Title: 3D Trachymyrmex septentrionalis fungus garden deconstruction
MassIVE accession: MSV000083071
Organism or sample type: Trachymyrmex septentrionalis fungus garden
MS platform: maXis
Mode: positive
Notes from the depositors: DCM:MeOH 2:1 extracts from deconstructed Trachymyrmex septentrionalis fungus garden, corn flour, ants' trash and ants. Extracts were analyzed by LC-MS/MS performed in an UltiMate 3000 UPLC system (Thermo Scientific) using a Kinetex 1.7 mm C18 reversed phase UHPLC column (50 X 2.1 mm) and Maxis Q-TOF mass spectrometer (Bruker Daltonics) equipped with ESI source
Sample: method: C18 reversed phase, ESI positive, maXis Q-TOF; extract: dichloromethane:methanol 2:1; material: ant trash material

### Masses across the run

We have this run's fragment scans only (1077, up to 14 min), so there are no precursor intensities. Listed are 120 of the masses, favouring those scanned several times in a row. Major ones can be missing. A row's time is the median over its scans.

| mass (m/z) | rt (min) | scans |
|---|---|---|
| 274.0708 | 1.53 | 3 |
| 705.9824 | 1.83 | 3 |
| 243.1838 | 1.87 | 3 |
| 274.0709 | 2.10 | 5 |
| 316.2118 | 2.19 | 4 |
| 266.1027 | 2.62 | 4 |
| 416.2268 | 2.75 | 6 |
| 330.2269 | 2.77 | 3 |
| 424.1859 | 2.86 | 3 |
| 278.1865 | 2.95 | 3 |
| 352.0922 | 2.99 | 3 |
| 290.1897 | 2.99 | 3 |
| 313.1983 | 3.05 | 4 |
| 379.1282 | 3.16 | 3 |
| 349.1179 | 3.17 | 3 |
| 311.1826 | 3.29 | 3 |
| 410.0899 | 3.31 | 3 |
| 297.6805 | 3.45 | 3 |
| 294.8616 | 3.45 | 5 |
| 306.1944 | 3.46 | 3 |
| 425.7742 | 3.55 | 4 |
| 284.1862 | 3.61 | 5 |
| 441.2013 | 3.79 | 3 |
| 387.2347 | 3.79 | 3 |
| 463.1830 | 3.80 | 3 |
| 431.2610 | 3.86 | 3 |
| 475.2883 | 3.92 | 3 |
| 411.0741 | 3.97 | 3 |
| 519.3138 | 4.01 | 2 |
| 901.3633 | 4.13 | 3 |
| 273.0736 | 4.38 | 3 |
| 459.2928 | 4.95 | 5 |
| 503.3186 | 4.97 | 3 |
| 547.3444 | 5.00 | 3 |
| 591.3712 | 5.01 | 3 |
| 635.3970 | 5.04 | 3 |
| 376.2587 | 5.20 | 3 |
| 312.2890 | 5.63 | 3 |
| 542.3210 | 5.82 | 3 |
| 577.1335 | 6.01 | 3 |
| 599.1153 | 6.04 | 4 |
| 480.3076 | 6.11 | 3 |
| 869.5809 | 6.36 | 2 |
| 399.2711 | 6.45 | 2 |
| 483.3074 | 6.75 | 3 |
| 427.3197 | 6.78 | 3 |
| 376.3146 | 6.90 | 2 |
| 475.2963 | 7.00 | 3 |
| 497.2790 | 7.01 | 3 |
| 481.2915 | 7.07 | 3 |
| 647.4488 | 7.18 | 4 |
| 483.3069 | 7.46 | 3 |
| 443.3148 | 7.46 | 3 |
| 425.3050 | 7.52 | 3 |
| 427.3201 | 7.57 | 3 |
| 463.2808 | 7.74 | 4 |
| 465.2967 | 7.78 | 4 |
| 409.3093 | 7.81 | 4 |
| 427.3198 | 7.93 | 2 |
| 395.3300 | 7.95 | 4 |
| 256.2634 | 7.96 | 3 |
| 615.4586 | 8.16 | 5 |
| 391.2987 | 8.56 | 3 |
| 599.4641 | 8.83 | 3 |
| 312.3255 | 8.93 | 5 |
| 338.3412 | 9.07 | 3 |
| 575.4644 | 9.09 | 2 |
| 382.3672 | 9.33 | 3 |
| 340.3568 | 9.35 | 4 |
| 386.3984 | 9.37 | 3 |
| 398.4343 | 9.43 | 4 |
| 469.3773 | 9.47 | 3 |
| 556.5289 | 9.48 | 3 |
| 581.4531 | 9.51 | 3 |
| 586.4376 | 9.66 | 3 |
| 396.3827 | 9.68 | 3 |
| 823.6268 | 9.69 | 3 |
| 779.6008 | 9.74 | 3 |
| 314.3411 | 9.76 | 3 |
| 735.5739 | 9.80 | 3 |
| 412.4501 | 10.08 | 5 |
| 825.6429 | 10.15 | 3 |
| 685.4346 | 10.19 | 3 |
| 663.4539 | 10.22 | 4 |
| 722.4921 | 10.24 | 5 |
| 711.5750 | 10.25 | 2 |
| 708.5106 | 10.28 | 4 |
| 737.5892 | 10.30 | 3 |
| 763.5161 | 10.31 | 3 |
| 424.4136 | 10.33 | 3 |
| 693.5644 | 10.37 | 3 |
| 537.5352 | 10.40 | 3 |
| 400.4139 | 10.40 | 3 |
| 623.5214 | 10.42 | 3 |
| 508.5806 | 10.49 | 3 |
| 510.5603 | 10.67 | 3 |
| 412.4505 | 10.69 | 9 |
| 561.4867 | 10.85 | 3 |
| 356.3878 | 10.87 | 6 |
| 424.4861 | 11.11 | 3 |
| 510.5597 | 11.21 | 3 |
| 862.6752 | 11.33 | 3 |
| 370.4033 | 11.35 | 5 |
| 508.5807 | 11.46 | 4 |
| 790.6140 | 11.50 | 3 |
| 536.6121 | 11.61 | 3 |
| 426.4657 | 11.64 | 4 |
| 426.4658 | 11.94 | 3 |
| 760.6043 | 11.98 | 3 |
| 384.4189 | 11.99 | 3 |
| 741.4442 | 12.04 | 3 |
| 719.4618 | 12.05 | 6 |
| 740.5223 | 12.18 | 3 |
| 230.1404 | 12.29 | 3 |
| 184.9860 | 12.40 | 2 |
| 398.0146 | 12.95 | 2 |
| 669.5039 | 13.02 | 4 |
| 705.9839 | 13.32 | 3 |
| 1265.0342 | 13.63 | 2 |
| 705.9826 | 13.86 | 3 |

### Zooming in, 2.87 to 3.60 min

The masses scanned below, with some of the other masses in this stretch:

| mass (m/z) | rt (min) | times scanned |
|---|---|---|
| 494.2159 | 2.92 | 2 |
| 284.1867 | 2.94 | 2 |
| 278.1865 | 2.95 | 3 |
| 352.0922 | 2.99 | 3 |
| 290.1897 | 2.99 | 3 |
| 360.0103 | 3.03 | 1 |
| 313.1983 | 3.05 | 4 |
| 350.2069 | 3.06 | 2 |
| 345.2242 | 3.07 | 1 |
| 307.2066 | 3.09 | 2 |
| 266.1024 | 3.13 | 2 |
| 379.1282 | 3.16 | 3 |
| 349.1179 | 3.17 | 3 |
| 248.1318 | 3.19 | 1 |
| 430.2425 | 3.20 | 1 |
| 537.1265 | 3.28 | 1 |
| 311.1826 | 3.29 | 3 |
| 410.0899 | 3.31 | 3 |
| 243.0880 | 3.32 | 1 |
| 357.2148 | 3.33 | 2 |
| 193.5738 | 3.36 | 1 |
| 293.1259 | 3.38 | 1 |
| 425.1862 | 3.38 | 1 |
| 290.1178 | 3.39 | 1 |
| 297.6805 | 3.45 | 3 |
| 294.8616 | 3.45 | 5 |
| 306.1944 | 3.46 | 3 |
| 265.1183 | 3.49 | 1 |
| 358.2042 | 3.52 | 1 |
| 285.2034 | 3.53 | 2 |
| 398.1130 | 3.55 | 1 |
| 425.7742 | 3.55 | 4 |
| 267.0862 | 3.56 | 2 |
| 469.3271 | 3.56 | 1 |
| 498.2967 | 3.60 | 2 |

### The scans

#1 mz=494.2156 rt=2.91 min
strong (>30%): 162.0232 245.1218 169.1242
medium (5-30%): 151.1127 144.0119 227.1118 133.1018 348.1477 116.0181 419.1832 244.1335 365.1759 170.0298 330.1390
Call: Ion C20H36N3O9S+, likely [M+H]+ of C20H35N3O9S; structure open. (p = 0.91). Class: Carboxylic acids and derivatives.
Peak assignments: m/z 365.1759 C15H29N2O6S+ | m/z 330.1390 C15H24NO5S+ | m/z 245.1218 C12H21O3S+ | m/z 244.1335 C15H18NO2+ | m/z 227.1118 C12H19O2S+ | m/z 170.0298 C3H8NO7+ | m/z 169.1242 C10H17O2+ | m/z 162.0232 C5H8NO3S+ | m/z 151.1127 C10H15O+ | m/z 144.0119 C5H6NO2S+ | m/z 133.1018 C10H13+ | m/z 116.0181 C4H6NOS+
Candidates for C20H35N3O9S [M+H]+, with the chance of each: 18% NC(CCC(=O)NC(CSC(CCCCCCCO)CC(=O)O)C(=O)NCC(=O)O)C(=O)O (in silico) | 82% not listed

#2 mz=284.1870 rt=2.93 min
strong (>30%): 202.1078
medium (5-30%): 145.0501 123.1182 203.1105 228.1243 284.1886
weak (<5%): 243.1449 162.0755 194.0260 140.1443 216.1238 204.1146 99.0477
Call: Best ion formula, uncertain: C15H26NO4+. This scan alone may not settle the call. (p = 0.73).
Peak assignments: m/z 284.1886 C15H26NO4+ precursor | m/z 228.1243 C11H18NO4+ loss of C4H8 | m/z 202.1078 C9H16NO4+ loss of C6H10 | m/z 145.0501 C6H9O4+ | m/z 123.1182 C9H15+

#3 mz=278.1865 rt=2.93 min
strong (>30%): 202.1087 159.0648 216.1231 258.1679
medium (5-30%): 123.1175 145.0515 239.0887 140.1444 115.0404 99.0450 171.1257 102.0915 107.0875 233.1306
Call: Small ions: 140.1444 C9H18N+, 123.1175 C9H15+, 99.0450 C5H7O2+.

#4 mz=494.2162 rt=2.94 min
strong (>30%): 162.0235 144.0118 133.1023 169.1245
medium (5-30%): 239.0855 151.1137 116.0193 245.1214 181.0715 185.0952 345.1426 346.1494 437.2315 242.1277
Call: Ion C20H36N3O9S+, likely [M+H]+ of C20H35N3O9S; structure open. (p = 0.86). Class: Carboxylic acids and derivatives. This scan alone may not settle the call.
Peak assignments: m/z 245.1214 C12H21O3S+ | m/z 242.1277 C11H18N2O4+• | m/z 185.0952 C11H11N3+• | m/z 181.0715 C6H13O6+ | m/z 162.0235 C5H8NO3S+ | m/z 144.0118 C5H6NO2S+ | m/z 133.1023 C10H13+
Candidates for C20H35N3O9S [M+H]+, with the chance of each: 14% NC(CCC(=O)NC(CSC(CCCCCCCO)CC(=O)O)C(=O)NCC(=O)O)C(=O)O (in silico) | 86% not listed

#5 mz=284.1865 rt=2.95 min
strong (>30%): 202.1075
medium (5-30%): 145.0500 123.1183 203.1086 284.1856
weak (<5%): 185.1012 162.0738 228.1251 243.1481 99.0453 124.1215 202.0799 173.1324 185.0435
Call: Best ion formula, uncertain: C15H26NO4+. This scan alone may not settle the call. (p = 0.80).
Peak assignments: m/z 284.1856 C15H26NO4+ precursor | m/z 228.1251 C11H18NO4+ loss of C4H8 | m/z 202.1075 C9H16NO4+ loss of C6H10 | m/z 145.0500 C6H9O4+ | m/z 123.1183 C9H15+

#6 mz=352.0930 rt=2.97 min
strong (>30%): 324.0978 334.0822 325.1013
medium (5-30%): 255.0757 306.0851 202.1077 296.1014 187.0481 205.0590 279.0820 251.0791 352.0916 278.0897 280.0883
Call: Best ion formula, uncertain: C18H14N3O5+. This scan alone may not settle the call.

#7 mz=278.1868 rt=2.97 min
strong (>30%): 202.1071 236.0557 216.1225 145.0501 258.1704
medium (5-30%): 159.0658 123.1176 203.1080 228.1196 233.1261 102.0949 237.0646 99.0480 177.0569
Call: Small ions: 123.1176 C9H15+.

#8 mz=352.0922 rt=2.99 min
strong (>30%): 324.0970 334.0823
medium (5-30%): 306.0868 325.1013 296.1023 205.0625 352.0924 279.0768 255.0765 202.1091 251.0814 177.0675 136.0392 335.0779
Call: Ion C18H14N3O5+, likely [M+H]+ of C18H13N3O5; structure open.

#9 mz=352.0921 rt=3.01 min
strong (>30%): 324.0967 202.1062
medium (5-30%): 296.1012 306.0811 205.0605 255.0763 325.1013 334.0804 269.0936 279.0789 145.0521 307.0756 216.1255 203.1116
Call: Best ion formula, uncertain: C18H14N3O5+. This scan alone may not settle the call.

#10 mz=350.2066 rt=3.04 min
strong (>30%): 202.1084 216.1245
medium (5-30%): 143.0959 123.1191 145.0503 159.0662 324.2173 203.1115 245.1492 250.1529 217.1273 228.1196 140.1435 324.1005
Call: Formula candidates: C18H28N3O4+, score 0.12. Small ions: 140.1435 C9H18N+.

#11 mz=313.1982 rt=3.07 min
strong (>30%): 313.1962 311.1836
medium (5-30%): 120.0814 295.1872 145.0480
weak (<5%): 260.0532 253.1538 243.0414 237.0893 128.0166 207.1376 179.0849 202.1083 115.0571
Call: No annotation.

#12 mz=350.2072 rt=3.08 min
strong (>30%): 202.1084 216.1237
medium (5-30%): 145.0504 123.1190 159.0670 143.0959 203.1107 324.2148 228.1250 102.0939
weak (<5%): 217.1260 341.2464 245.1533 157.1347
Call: Formula candidates: C18H28N3O4+, score 0.15.

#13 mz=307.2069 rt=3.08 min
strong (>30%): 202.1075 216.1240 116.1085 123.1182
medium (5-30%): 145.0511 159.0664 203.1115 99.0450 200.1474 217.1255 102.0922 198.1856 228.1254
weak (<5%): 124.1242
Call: Small ions: 123.1182 C9H15+, 116.1085 C6H14NO+, 102.0922 C5H12NO+, 99.0450 C5H7O2+.

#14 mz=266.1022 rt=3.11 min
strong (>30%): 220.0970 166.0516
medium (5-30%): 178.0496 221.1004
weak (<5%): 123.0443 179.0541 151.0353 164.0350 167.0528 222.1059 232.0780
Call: Ion C13H16NO5+, likely [M+H]+ of C13H15NO5; structure open. (p = 0.99). Class: Carboxylic acids and derivatives.
Peak assignments: m/z 220.0970 C12H14NO3+ loss of CH2O2 | m/z 178.0496 C9H8NO3+ loss of C4H8O2 | m/z 166.0516 C8H8NO3+ | m/z 123.0443 C7H7O2+
Candidates for C13H15NO5 [M+H]+, with the chance of each: 13% CC(C)C(C(=O)O)N1Cc2c(O)cc(O)cc2C1=O (in silico) | 5% Meyeroguilline A, O=C(O)CCCCN1Cc2c(O)cc(O)cc2C1=O | 4% CCCC(C(=O)O)N1Cc2c(O)cc(O)cc2C1=O (in silico) | 78% not listed

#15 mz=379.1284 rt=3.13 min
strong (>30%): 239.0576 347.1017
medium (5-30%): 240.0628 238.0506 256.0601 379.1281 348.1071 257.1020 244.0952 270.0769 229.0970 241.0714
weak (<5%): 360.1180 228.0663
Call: Reads as metal adduct ion. (p = 0.75)

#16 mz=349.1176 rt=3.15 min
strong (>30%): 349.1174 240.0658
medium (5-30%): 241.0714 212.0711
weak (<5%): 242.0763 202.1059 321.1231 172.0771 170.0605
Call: Ion C20H17N2O4+, likely [M+H]+ of C20H16N2O4; structure open. (p = 0.95).
Peak assignments: m/z 349.1174 C20H17N2O4+ precursor | m/z 240.0658 C14H10NO3+ | m/z 212.0711 C13H10NO2+

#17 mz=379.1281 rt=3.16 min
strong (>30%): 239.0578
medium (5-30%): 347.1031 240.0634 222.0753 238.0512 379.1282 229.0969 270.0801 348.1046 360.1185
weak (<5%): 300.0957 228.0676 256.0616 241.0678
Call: Reads as metal adduct ion. (p = 0.75)

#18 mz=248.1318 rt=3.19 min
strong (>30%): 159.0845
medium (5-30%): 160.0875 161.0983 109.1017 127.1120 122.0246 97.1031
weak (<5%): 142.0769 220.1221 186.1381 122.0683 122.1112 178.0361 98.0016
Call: Best ion formula, uncertain: C11H22NO3S+. This scan alone may not settle the call. (p = 0.80).
Peak assignments: m/z 159.0845 C8H15OS+ loss of C3H7NO2 | m/z 127.1120 C8H15O+ | m/z 109.1017 C8H13+

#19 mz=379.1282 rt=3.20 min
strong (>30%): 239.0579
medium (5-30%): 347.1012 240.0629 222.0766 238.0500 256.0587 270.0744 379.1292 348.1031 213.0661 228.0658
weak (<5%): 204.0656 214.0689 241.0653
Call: Reads as metal adduct ion. (p = 0.75)

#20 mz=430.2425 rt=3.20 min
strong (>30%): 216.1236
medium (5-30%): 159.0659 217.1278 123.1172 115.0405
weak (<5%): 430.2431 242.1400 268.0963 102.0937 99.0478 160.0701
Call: Likely COC(=O)CCC(=O)OCCN1C(C)(C)CC(OC(=O)CCC(=O)OC)CC1(C)C (C21H35NO8, [M+H]+). (p = 0.78). Class: Carboxylic acids and derivatives.
Peak assignments: m/z 430.2431 C21H36NO8+ precursor | m/z 242.1400 C12H20NO4+ | m/z 216.1236 C10H18NO4+ | m/z 159.0659 C7H11O4+ | m/z 123.1172 C9H15+ | m/z 115.0405 C5H7O3+
Candidates for C21H35NO8 [M+H]+, with the chance of each: 78% COC(=O)CCC(=O)OCCN1C(C)(C)CC(OC(=O)CCC(=O)OC)CC1(C)C | 22% not listed

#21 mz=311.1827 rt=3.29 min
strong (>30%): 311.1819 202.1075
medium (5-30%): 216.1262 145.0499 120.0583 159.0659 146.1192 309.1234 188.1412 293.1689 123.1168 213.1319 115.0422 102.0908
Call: Small ions: 146.1192 C7H16NO2+, 123.1168 C9H15+.

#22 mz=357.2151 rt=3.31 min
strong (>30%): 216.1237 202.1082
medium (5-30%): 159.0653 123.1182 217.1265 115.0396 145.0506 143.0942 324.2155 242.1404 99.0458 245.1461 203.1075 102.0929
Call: Likely magnesium adduct ion: MgC17H34N2O2Cl+. (p = 0.51)

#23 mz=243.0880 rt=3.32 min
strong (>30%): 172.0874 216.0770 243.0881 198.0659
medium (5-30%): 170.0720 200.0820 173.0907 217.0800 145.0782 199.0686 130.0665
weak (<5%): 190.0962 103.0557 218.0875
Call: [M+H]+, C12H10N4O2, Cc1cc2nc3[nH]c(=O)[nH]c(=O)c3nc2cc1C, lumichrome [level 2]. Belongs to Organoheterocyclic compounds / Pteridines and derivatives.
Peak assignments: m/z 243.0881 C12H11N4O2+ precursor | m/z 216.0770 C11H10N3O2+ loss of HCN | m/z 200.0820 C11H10N3O+ loss of HNCO | m/z 198.0659 C11H8N3O+ loss of CH3NO | m/z 172.0874 C10H10N3+ loss of C2HNO2 | m/z 170.0720 C10H8N3+ loss of C2H3NO2 | m/z 130.0665 C9H8N+ | m/z 103.0557 C8H7+

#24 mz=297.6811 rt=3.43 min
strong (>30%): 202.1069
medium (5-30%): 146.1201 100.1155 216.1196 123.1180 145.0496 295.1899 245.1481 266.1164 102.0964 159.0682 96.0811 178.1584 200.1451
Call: Small ions: 96.0811 C6H10N+.

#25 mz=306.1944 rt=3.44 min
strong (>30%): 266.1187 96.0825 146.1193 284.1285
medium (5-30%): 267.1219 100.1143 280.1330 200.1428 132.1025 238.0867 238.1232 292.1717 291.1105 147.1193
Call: Small ions: 146.1193 C7H16NO2+.

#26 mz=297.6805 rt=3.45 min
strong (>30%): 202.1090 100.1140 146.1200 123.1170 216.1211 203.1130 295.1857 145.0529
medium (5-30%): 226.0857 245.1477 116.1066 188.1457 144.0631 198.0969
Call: Not annotated.

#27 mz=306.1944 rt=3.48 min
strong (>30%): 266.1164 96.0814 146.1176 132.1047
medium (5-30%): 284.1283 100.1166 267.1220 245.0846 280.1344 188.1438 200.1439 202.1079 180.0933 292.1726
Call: Small ions: 96.0814 C6H10N+.

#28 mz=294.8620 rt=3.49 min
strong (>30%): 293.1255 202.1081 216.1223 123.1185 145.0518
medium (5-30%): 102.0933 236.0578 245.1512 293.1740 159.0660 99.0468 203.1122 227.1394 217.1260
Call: No annotation.

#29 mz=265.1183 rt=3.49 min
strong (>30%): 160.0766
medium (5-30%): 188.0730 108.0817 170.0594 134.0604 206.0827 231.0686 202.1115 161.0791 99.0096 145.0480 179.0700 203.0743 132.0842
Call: Best ion formula, uncertain: C13H17N2O4+. (p = 0.51).
Peak assignments: m/z 206.0827 C11H12NO3+ loss of C2H5NO | m/z 202.1115 C12H14N2O+• | m/z 179.0700 C10H11O3+ loss of C3H6N2O | m/z 160.0766 C10H10NO+ | m/z 134.0604 C8H8NO+ | m/z 108.0817 C7H10N+

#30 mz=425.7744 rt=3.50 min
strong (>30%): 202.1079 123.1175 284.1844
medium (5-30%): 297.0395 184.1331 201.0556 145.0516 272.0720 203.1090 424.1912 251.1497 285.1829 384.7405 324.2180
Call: Small ions: 123.1175 C9H15+.

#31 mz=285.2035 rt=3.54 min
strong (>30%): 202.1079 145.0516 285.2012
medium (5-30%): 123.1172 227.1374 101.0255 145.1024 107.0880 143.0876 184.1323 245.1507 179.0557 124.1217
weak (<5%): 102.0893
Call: Not annotated.

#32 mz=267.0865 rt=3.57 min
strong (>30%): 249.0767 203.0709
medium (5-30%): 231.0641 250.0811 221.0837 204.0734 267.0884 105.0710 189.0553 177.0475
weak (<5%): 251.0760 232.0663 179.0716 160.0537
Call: Ion C13H15O6+, likely [M+H]+ of C13H14O6; structure open. (p = 0.91).
Peak assignments: m/z 267.0884 C13H15O6+ precursor | m/z 249.0767 C13H13O5+ loss of H2O | m/z 203.0709 C12H11O3+ loss of CH2O2 + H2O | m/z 189.0553 C11H9O3+ loss of C2H6O3 | m/z 105.0710 C8H9+

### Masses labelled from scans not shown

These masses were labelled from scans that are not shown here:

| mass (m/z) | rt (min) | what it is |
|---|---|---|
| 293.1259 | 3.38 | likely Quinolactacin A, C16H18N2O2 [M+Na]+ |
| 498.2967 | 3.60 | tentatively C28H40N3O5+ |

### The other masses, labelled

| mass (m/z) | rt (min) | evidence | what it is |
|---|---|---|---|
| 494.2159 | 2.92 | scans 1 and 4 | probably C20H35N3O9S [M+H]+ |
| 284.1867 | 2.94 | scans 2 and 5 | tentatively C15H26NO4+ |
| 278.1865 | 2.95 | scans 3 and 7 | unknown |
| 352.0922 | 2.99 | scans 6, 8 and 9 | probably C18H13N3O5 [M+H]+ |
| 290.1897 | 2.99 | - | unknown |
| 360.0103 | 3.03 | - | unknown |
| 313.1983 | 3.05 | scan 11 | unknown |
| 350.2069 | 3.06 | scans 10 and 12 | unknown |
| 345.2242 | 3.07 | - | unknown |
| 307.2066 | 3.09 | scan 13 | unknown |
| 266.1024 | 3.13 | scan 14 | probably C13H15NO5 [M+H]+ |
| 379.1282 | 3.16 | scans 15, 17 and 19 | probably a metal adduct ion |
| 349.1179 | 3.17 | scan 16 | probably C20H16N2O4 [M+H]+ |
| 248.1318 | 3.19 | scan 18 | tentatively C11H22NO3S+ |
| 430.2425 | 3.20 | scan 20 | likely COC(=O)CCC(=O)OCCN1C(C)(C)CC(OC(=O)CCC(=O)OC)CC1(C)C, C21H35NO8 [M+H]+, usually a lab contaminant |
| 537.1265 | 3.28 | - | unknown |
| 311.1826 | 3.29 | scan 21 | unknown |
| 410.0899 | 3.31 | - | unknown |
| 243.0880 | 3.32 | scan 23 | putatively lumichrome, C12H10N4O2 [M+H]+ |
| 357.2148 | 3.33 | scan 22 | probably a magnesium adduct ion |
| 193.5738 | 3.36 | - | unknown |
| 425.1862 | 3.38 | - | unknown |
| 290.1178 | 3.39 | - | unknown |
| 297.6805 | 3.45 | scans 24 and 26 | unknown |
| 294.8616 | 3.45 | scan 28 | unknown |
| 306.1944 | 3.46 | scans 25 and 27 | unknown |
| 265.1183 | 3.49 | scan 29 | tentatively C13H17N2O4+ |
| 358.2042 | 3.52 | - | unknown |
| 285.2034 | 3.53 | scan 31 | unknown |
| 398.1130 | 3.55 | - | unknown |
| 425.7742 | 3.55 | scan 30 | unknown |
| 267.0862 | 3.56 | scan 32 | probably C13H14O6 [M+H]+ |
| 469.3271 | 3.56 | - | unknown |